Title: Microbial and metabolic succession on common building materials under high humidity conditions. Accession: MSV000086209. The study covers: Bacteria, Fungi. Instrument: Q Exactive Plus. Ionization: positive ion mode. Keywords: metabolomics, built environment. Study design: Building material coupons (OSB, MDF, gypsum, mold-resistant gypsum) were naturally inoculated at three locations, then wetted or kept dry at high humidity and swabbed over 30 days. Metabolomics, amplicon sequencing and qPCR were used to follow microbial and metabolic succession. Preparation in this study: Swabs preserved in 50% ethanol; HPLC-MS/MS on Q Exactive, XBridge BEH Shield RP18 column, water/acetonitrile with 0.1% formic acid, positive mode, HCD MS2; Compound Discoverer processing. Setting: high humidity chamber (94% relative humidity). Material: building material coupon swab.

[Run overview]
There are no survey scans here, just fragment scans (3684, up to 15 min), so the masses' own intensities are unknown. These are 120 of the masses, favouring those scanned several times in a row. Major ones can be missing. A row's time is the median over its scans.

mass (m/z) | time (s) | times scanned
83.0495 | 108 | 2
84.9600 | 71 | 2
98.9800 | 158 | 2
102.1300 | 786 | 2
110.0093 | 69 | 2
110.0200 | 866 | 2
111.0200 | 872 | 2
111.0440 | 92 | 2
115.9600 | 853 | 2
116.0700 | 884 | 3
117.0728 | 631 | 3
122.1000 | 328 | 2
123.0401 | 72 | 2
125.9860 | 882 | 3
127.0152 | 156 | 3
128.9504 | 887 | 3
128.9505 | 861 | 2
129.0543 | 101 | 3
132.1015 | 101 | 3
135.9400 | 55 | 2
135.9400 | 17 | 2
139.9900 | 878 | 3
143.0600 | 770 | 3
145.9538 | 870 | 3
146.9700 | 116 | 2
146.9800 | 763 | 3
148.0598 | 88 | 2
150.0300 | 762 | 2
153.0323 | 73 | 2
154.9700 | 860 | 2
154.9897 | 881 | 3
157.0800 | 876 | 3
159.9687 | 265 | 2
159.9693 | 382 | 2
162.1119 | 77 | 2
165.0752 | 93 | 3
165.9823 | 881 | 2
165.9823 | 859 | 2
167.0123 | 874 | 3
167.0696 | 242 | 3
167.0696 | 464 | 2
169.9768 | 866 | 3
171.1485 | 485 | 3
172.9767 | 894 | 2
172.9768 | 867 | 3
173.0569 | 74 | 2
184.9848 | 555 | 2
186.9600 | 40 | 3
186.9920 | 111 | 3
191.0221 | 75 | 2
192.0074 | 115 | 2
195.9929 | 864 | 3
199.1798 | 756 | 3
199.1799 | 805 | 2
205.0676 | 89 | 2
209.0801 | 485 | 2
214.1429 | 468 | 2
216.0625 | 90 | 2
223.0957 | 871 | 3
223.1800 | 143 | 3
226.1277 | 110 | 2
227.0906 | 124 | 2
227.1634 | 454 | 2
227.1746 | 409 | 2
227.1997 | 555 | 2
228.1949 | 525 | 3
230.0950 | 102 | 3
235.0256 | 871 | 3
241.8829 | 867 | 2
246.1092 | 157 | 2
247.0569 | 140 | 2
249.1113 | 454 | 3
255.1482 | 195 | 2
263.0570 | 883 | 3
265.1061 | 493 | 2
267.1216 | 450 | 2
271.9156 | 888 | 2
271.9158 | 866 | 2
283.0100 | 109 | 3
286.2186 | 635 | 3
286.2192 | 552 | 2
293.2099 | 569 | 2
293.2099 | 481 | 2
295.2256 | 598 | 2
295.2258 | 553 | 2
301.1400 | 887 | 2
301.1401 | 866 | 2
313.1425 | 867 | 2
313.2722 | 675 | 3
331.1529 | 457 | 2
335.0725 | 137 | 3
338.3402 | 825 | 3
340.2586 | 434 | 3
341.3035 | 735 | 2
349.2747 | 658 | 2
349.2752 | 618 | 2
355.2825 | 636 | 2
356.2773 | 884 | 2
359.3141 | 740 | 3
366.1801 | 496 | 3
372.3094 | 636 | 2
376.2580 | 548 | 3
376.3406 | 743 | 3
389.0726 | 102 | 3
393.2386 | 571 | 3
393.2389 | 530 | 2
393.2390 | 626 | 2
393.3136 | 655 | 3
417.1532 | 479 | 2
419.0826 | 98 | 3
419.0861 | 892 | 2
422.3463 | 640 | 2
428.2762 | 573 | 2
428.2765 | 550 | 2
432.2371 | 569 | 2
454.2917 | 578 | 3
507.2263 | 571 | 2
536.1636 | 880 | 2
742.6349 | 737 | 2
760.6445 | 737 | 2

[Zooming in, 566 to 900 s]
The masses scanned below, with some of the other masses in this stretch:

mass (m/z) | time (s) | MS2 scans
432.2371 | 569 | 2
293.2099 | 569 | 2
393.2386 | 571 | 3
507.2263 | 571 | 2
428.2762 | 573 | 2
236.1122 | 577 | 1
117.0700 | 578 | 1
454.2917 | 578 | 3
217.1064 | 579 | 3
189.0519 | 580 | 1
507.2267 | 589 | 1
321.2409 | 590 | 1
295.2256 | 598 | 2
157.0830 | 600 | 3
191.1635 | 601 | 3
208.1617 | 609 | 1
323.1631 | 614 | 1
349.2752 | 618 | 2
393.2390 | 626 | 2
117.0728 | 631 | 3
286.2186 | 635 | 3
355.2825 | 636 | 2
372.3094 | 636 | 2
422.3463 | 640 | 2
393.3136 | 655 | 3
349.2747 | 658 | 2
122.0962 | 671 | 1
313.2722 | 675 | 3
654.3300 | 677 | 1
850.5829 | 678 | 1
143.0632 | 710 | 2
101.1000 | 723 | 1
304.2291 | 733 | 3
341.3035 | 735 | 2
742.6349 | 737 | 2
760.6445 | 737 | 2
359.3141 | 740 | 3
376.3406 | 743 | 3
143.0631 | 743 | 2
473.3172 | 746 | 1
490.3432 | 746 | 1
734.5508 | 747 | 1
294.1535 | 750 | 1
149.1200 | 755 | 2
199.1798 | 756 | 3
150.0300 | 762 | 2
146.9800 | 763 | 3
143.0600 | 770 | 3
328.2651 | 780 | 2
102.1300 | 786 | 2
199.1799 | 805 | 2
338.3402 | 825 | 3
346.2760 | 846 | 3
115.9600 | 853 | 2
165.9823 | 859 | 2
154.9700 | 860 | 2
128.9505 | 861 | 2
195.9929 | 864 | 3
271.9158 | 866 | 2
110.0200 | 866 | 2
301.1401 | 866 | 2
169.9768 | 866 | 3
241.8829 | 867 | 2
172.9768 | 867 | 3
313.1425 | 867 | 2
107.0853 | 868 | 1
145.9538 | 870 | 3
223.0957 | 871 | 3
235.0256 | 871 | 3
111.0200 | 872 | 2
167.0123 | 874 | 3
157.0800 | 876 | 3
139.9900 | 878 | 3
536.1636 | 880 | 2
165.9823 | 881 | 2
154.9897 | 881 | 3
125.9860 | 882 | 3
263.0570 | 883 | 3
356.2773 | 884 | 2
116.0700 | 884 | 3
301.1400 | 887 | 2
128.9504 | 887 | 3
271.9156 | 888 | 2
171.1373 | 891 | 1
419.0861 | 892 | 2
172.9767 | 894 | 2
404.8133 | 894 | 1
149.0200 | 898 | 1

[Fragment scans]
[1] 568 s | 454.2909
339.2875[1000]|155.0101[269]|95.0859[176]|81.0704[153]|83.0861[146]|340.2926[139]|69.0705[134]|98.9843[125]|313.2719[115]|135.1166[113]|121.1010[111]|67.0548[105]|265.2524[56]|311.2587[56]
Composition C21H45NO7P+; not identified further. (p = 1.00).
Annotated peaks: 67.0548: C5H7+; 69.0705: C5H9+; 81.0704: C6H9+; 83.0861: C6H11+; 95.0859: C7H11+; 98.9843: H4O4P+; 121.1010: C9H13+; 135.1166: C10H15+; 155.0101: C3H8O5P+; 265.2524: C18H33O+; 311.2587: C19H35O3+; 313.2719: C19H37O3+

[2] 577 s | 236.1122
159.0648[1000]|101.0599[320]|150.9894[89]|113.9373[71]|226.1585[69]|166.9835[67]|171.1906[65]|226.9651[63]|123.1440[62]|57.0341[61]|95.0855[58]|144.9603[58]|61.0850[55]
Ion C9H18NO6+, likely [M+NH4]+ of C9H14O6; structure open. This scan alone may not settle the call. (p = 0.92).
Annotated peaks: 57.0341: C3H5O+; 95.0855: C7H11+; 101.0599: C5H9O2+; 159.0648: C7H11O4+ (loss of C2H7NO2)
Structure candidates for C9H14O6 [M+NH4]+, most likely first: triacetin, CC(=O)OCC(COC(C)=O)OC(C)=O: 0.21; 1,1-diacetyloxypropan-2-yl acetate, CC(=O)OC(C)C(OC(C)=O)OC(C)=O: 0.21; none of these: 0.58

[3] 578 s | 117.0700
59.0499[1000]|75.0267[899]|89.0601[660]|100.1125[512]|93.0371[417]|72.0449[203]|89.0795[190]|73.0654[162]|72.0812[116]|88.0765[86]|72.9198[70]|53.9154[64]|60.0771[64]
Best ion formula, uncertain: C9H9+. This ion alone may not settle the call. Some main peaks are unassigned, so the spectrum may be mixed.

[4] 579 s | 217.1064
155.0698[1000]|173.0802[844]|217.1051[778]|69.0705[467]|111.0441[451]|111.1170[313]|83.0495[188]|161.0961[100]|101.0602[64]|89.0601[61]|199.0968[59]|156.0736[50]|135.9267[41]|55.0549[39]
Ranked ion formulas (unconfirmed): C10H17O5+ 0.85; C9H14N4NaO+ 0.14. If right, neutral C10H16O5, [M+H]+. Assuming C10H17O5+: fragment formulas: 199.0968 C10H15O4+, 173.0802 C8H13O4+, 155.0698 C8H11O3+, 111.1170 C8H15+, 111.0441 C6H7O2+, 101.0602 C5H9O2+, 89.0601 C4H9O2+, 83.0495 C5H7O+, 69.0705 C5H9+. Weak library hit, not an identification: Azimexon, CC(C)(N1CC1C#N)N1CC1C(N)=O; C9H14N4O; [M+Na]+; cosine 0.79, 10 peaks.

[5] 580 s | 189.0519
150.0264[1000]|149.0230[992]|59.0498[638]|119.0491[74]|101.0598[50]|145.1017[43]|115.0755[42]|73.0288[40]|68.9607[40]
By mass alone: 101.0598 C5H9O2+, 59.0498 C3H7O+.

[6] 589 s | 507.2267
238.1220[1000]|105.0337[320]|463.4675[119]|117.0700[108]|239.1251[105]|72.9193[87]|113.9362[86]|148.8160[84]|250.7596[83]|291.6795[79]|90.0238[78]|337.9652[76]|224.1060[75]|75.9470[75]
By mass alone: 117.0700 C9H9+. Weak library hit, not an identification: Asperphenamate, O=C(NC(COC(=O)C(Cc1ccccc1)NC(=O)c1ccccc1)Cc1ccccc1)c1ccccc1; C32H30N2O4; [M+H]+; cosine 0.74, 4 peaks.

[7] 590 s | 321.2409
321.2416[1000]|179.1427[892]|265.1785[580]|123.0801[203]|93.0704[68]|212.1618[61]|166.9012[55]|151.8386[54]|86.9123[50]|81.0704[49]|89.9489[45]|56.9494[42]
Composition C20H33O3+; not identified further. (p = 1.00).
Annotated peaks: 81.0704: C6H9+; 93.0704: C7H9+; 123.0801: C8H11O+; 179.1427: C12H19O+; 265.1785: C16H25O3+ (loss of C4H8); 321.2416: C20H33O3+ (precursor)

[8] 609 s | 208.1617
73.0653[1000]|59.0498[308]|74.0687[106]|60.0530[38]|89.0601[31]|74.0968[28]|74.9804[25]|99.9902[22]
Ion C10H23O4+, likely [M+H]+ of C10H22O4; structure open. (p = 0.93) Likely class: Organooxygen compounds. The selected precursor is its M+1 isotope peak.

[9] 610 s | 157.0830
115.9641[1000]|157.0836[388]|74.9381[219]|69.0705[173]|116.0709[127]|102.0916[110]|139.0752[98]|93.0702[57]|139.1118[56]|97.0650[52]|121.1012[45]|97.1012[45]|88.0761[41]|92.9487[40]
Composition C6H14NaO3+; not identified further. This ion alone may not settle the call. Some main peaks are unassigned, so the spectrum may be mixed.

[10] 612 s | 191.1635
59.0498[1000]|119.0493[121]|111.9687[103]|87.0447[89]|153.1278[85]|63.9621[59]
Ion C10H23O3+, likely [M+H]+ of C10H22O3; structure open. (p = 0.87).
Annotated peaks: 59.0498: C3H7O+; 87.0447: C4H7O2+

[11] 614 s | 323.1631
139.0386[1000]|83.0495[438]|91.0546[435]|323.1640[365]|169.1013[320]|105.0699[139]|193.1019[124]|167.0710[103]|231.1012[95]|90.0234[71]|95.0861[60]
Composition C21H23O3+; not identified further. (p = 0.99).
Annotated peaks: 83.0495: C5H7O+; 91.0546: C7H7+; 95.0861: C7H11+; 105.0699: C8H9+; 139.0386: C7H7O3+; 167.0710: C9H11O3+; 169.1013: C13H13+; 193.1019: C15H13+; 231.1012: C14H15O3+ (loss of C7H8); 323.1640: C21H23O3+ (precursor)

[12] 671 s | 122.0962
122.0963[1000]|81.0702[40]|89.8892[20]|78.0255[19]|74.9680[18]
Composition C8H12N+; not identified further.

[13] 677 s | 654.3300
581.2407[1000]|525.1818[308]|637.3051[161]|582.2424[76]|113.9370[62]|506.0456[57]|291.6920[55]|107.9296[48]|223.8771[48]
Best ion formula, uncertain: C33H54NO8P2+. (p = 0.58).
Annotated peaks: 525.1818: C25H35O8P2+; 581.2407: C29H43O8P2+ (loss of C4H11N); 637.3051: C33H51O8P2+ (loss of NH3)
Structure candidates for C33H50O8P2 [M+NH4]+, most likely first: CC(C)(C)c1ccc(OP2(=O)OCC3(CO2)COP(=O)(Oc2ccc(C(C)(C)C)cc2C(C)(C)C)OC3)c(C(C)(C)C)c1: 0.33; none of these: 0.67

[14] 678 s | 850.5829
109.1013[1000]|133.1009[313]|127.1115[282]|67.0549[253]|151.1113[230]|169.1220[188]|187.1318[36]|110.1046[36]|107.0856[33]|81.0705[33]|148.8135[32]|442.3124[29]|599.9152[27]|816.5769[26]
Ion C44H84NO14+, likely [M+NH4]+ of C44H80O14; structure open. (p = 0.84).
Annotated peaks: 67.0549: C5H7+; 109.1013: C8H13+; 127.1115: C8H15O+; 133.1009: C10H13+; 151.1113: C10H15O+; 169.1220: C10H17O2+
Structure candidates for C44H80O14 [M+NH4]+, most likely first: CCCCCC(O)CC(O)CC(=O)OC(CCCCC)CC(O)CC(=O)OC(CCCCC)CC(O)CC(=O)OC(CCCCC)CC(CC(=O)OCC)OC(C)=O (in silico): 0.15; none of these: 0.85

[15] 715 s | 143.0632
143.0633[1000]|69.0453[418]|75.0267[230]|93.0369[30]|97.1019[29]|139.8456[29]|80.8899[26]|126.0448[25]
Ion C6H11N2S+, likely [M+H]+ of C6H10N2S; structure open. This scan alone may not settle the call. (p = 0.87).
Annotated peaks: 69.0453: C3H5N2+ (loss of C3H6S); 75.0267: C3H7S+ (loss of C3H4N2); 143.0633: C6H11N2S+ (precursor)

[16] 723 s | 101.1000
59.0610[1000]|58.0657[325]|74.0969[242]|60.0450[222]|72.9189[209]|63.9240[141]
No annotation.

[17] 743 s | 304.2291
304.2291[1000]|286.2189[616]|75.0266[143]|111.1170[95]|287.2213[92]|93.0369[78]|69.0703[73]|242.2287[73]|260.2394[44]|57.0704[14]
Neutral losses: H2O to 286.2189. Ranked ion formulas (unconfirmed): C16H34NO2S+ 0.60. If right, neutral C16H33NO2S, [M+H]+. Assuming C16H34NO2S+: peaks explained: 286.2189 C16H32NOS+, 260.2394 C15H34NS+, 111.1170 C8H15+, 93.0369 C3H9OS+, 75.0266 C3H7S+, 69.0703 C5H9+.

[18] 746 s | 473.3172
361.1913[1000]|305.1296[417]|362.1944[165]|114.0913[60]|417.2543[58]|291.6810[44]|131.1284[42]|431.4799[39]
Ion C29H46O3P+, likely [M+H]+ of C29H45O3P; structure open. (p = 0.76).
Annotated peaks: 305.1296: C17H22O3P+; 361.1913: C21H30O3P+; 417.2543: C25H38O3P+ (loss of C4H8)

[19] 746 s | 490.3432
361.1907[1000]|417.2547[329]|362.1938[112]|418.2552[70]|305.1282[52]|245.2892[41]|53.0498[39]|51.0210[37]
Appears at about the same time as scan 18, and together they fit one molecule, C29H45O3P, as [M+H]+ there and [M+NH4]+ here. So this ion is probably C29H49NO3P+.
Annotated peaks: 305.1282: C17H22O3P+; 361.1907: C21H30O3P+; 417.2547: C25H38O3P+ (loss of C4H11N)
Structure candidates for C29H45O3P [M+NH4]+, most likely first: CC(C)(C)c1ccc(OP(C)(=O)Oc2ccc(C(C)(C)C)cc2C(C)(C)C)c(C(C)(C)C)c1: 0.24; bis(2,4-ditert-butylphenyl) methyl phosphite, COP(Oc1ccc(C(C)(C)C)cc1C(C)(C)C)Oc1ccc(C(C)(C)C)cc1C(C)(C)C: 0.07; none of these: 0.69

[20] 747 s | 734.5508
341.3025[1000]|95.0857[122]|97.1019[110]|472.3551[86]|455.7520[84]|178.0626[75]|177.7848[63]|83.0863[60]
By mass alone: 97.1019 C7H13+, 95.0857 C7H11+.

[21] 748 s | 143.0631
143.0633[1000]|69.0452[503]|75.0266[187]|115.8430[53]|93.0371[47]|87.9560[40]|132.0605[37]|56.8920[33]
Ion C6H11N2S+, likely [M+H]+ of C6H10N2S; structure open. This scan alone may not settle the call. (p = 0.81).
Annotated peaks: 69.0452: C3H5N2+ (loss of C3H6S); 75.0266: C3H7S+ (loss of C3H4N2); 143.0633: C6H11N2S+ (precursor)
Structure candidates for C6H10N2S [M+H]+, most likely first: 3-imidazol-1-ylpropane-1-thiol, SCCCn1ccnc1: 0.43; 1-imidazol-1-ylpropane-2-thiol, CC(S)Cn1ccnc1: 0.03; none of these: 0.54

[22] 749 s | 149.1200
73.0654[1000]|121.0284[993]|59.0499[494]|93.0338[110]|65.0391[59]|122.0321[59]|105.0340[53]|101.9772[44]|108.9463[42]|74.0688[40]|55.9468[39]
Unknown.

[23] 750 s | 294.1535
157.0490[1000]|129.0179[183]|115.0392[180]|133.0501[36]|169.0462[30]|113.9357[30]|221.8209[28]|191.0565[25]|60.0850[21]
Likely Triethyl citrate, CCOC(=O)CC(O)(CC(=O)OCC)C(=O)OCC (C12H20O7, [M+NH4]+). (p = 0.87). Likely class: Carboxylic acids and derivatives.
Annotated peaks: 115.0392: C5H7O3+; 129.0179: C5H5O4+; 157.0490: C7H9O4+
Structure candidates for C12H20O7 [M+NH4]+, most likely first: Triethyl citrate, CCOC(=O)CC(O)(CC(=O)OCC)C(=O)OCC: 0.87; none of these: 0.13

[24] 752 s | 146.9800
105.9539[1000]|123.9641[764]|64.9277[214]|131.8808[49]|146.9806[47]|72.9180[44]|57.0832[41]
Likely inorganic or metal-containing ion. (p = 0.80)

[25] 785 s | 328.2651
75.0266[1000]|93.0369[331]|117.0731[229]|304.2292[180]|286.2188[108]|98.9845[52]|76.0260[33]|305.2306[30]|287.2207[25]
Ion C19H38NOS+; neutral C19H37NOS, RDBE 2; structure open.
Annotated peaks: 75.0266: C3H7S+; 93.0369: C3H9OS+; 117.0731: C6H13S+; 286.2188: C16H32NOS+ (loss of C3H6)

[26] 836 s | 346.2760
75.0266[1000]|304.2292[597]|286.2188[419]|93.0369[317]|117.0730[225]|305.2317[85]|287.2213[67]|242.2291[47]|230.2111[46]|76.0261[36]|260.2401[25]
Formula C19H39NO2S ([M+H]+), rings plus double bonds: 1. No structure assigned.
Annotated peaks: 75.0266: C3H7S+; 93.0369: C3H9OS+; 117.0730: C6H13S+; 230.2111: C13H28NO2+; 286.2188: C16H32NOS+ (loss of C3H8O); 304.2292: C16H34NO2S+ (loss of C3H6)

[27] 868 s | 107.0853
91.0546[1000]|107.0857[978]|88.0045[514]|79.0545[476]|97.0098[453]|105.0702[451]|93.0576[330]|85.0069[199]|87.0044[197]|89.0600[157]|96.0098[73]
Composition C8H11+; not identified further.

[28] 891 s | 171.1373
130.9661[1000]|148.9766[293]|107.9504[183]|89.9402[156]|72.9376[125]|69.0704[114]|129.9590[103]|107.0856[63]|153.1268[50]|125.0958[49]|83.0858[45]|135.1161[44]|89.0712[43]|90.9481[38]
Composition C10H19O2+; not identified further. Some main peaks are unassigned, so the spectrum may be mixed.

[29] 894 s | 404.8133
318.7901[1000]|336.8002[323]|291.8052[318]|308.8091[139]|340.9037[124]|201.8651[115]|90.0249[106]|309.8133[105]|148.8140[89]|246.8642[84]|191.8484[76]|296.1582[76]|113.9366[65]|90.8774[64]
Likely inorganic or metal-containing ion. (p = 0.80)

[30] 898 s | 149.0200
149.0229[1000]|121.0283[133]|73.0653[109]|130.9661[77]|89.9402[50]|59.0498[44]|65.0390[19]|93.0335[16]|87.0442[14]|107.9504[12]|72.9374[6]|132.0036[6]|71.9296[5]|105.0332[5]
Composition C8H5O3+; not identified further.

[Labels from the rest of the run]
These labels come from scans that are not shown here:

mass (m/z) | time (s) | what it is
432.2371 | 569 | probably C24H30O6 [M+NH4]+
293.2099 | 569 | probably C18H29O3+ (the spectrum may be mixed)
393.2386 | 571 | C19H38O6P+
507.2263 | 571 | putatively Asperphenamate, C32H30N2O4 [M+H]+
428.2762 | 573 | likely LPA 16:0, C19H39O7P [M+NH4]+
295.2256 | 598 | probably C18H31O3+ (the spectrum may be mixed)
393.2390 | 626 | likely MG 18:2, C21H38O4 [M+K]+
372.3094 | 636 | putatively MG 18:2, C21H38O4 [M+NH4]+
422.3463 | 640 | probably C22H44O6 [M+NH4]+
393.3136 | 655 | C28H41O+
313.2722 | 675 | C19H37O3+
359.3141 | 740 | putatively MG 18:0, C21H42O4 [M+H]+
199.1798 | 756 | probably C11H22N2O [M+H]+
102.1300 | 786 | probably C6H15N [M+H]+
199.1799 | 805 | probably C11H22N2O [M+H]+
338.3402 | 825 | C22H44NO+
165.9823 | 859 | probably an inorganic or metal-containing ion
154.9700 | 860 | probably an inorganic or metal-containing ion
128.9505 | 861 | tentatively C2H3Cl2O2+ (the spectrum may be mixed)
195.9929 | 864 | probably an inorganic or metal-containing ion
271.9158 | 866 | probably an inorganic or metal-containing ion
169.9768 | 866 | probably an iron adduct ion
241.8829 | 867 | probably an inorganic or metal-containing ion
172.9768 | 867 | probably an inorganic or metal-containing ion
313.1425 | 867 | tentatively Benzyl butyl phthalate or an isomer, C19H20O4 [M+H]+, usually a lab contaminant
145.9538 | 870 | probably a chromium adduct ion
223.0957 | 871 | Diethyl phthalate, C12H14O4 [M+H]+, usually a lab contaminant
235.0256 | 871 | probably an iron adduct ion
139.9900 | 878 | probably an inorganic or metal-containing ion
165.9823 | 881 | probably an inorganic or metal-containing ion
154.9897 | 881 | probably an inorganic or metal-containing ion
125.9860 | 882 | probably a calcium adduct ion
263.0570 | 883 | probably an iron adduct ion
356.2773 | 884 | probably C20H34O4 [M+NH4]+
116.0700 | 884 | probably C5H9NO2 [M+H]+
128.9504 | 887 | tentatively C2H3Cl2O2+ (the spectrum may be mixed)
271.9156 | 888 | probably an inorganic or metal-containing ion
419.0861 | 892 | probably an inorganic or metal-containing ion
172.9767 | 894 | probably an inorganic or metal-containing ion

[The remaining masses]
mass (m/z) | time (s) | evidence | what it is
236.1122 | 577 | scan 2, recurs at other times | probably C9H14O6 [M+NH4]+ (perhaps background, or a peak's tail)
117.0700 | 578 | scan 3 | tentatively C9H9+ (the spectrum may be mixed)
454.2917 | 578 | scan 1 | C21H45NO7P+
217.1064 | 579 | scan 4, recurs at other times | no label (perhaps background, or a peak's tail)
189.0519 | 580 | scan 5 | no label
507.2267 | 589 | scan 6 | no label
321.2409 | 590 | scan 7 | C20H33O3+
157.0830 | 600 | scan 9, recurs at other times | probably C6H14NaO3+ (the spectrum may be mixed) (perhaps background, or a peak's tail)
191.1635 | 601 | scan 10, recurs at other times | probably C10H22O3 [M+H]+ (perhaps background, or a peak's tail)
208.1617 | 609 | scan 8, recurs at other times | perhaps an isotope peak of C10H23O4+ (perhaps background, or a peak's tail)
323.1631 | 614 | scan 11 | C21H23O3+
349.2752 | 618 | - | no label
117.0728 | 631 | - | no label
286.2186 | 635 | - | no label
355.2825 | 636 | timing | probably [M+H]+ of the molecule that gives 372.3094 (putatively MG 18:2)
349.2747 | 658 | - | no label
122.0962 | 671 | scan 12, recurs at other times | probably C8H12N+ (perhaps background, or a peak's tail)
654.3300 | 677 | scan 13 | tentatively C33H54NO8P2+
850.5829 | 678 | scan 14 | probably C44H80O14 [M+NH4]+
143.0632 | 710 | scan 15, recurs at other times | probably C6H10N2S [M+H]+ (perhaps background, or a peak's tail)
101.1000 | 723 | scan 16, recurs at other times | no label (perhaps background, or a peak's tail)
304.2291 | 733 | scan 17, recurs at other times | no label (perhaps background, or a peak's tail)
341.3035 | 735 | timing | probably [M+H-H2O]+ of the molecule that gives 359.3141 (putatively MG 18:0)
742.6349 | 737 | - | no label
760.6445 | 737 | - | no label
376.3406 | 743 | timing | probably [M+NH4]+ of the molecule that gives 359.3141 (putatively MG 18:0)
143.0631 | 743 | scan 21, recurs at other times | probably C6H10N2S [M+H]+ (perhaps background, or a peak's tail)
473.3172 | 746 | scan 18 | probably C29H45O3P [M+H]+
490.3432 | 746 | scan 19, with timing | probably [M+NH4]+ of the molecule that gives 473.3172 (C29H45O3P)
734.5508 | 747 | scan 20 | no label
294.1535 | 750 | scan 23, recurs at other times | likely Triethyl citrate, C12H20O7 [M+NH4]+, usually a lab contaminant (perhaps background, or a peak's tail)
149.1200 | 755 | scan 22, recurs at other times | no label (perhaps background, or a peak's tail)
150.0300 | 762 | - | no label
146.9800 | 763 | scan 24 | probably an inorganic or metal-containing ion
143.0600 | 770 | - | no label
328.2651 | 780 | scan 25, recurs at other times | C19H38NOS+ (perhaps background, or a peak's tail)
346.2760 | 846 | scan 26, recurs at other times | probably C19H39NO2S [M+H]+ (perhaps background, or a peak's tail)
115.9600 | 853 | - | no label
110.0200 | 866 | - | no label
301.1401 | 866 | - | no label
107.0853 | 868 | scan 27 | probably C8H11+
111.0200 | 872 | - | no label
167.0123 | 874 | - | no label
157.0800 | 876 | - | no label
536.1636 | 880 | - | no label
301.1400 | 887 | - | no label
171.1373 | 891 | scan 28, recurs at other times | probably C10H19O2+ (the spectrum may be mixed) (perhaps background, or a peak's tail)
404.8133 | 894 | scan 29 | probably an inorganic or metal-containing ion
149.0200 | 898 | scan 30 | probably C8H5O3+

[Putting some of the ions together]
- At 636 s, 2 masses probably come from one molecule, putatively MG 18:2 (C21H38O4): 372.3094 [M+NH4]+ and 355.2825 [M+H]+.
- At 740 s, 3 masses probably come from one molecule, putatively MG 18:0 (C21H42O4): 359.3141 [M+H]+, 376.3406 [M+NH4]+ and 341.3035 [M+H-H2O]+.
- At 746 s, 2 masses probably come from one molecule, C29H45O3P: 473.3172 [M+H]+ and 490.3432 [M+NH4]+.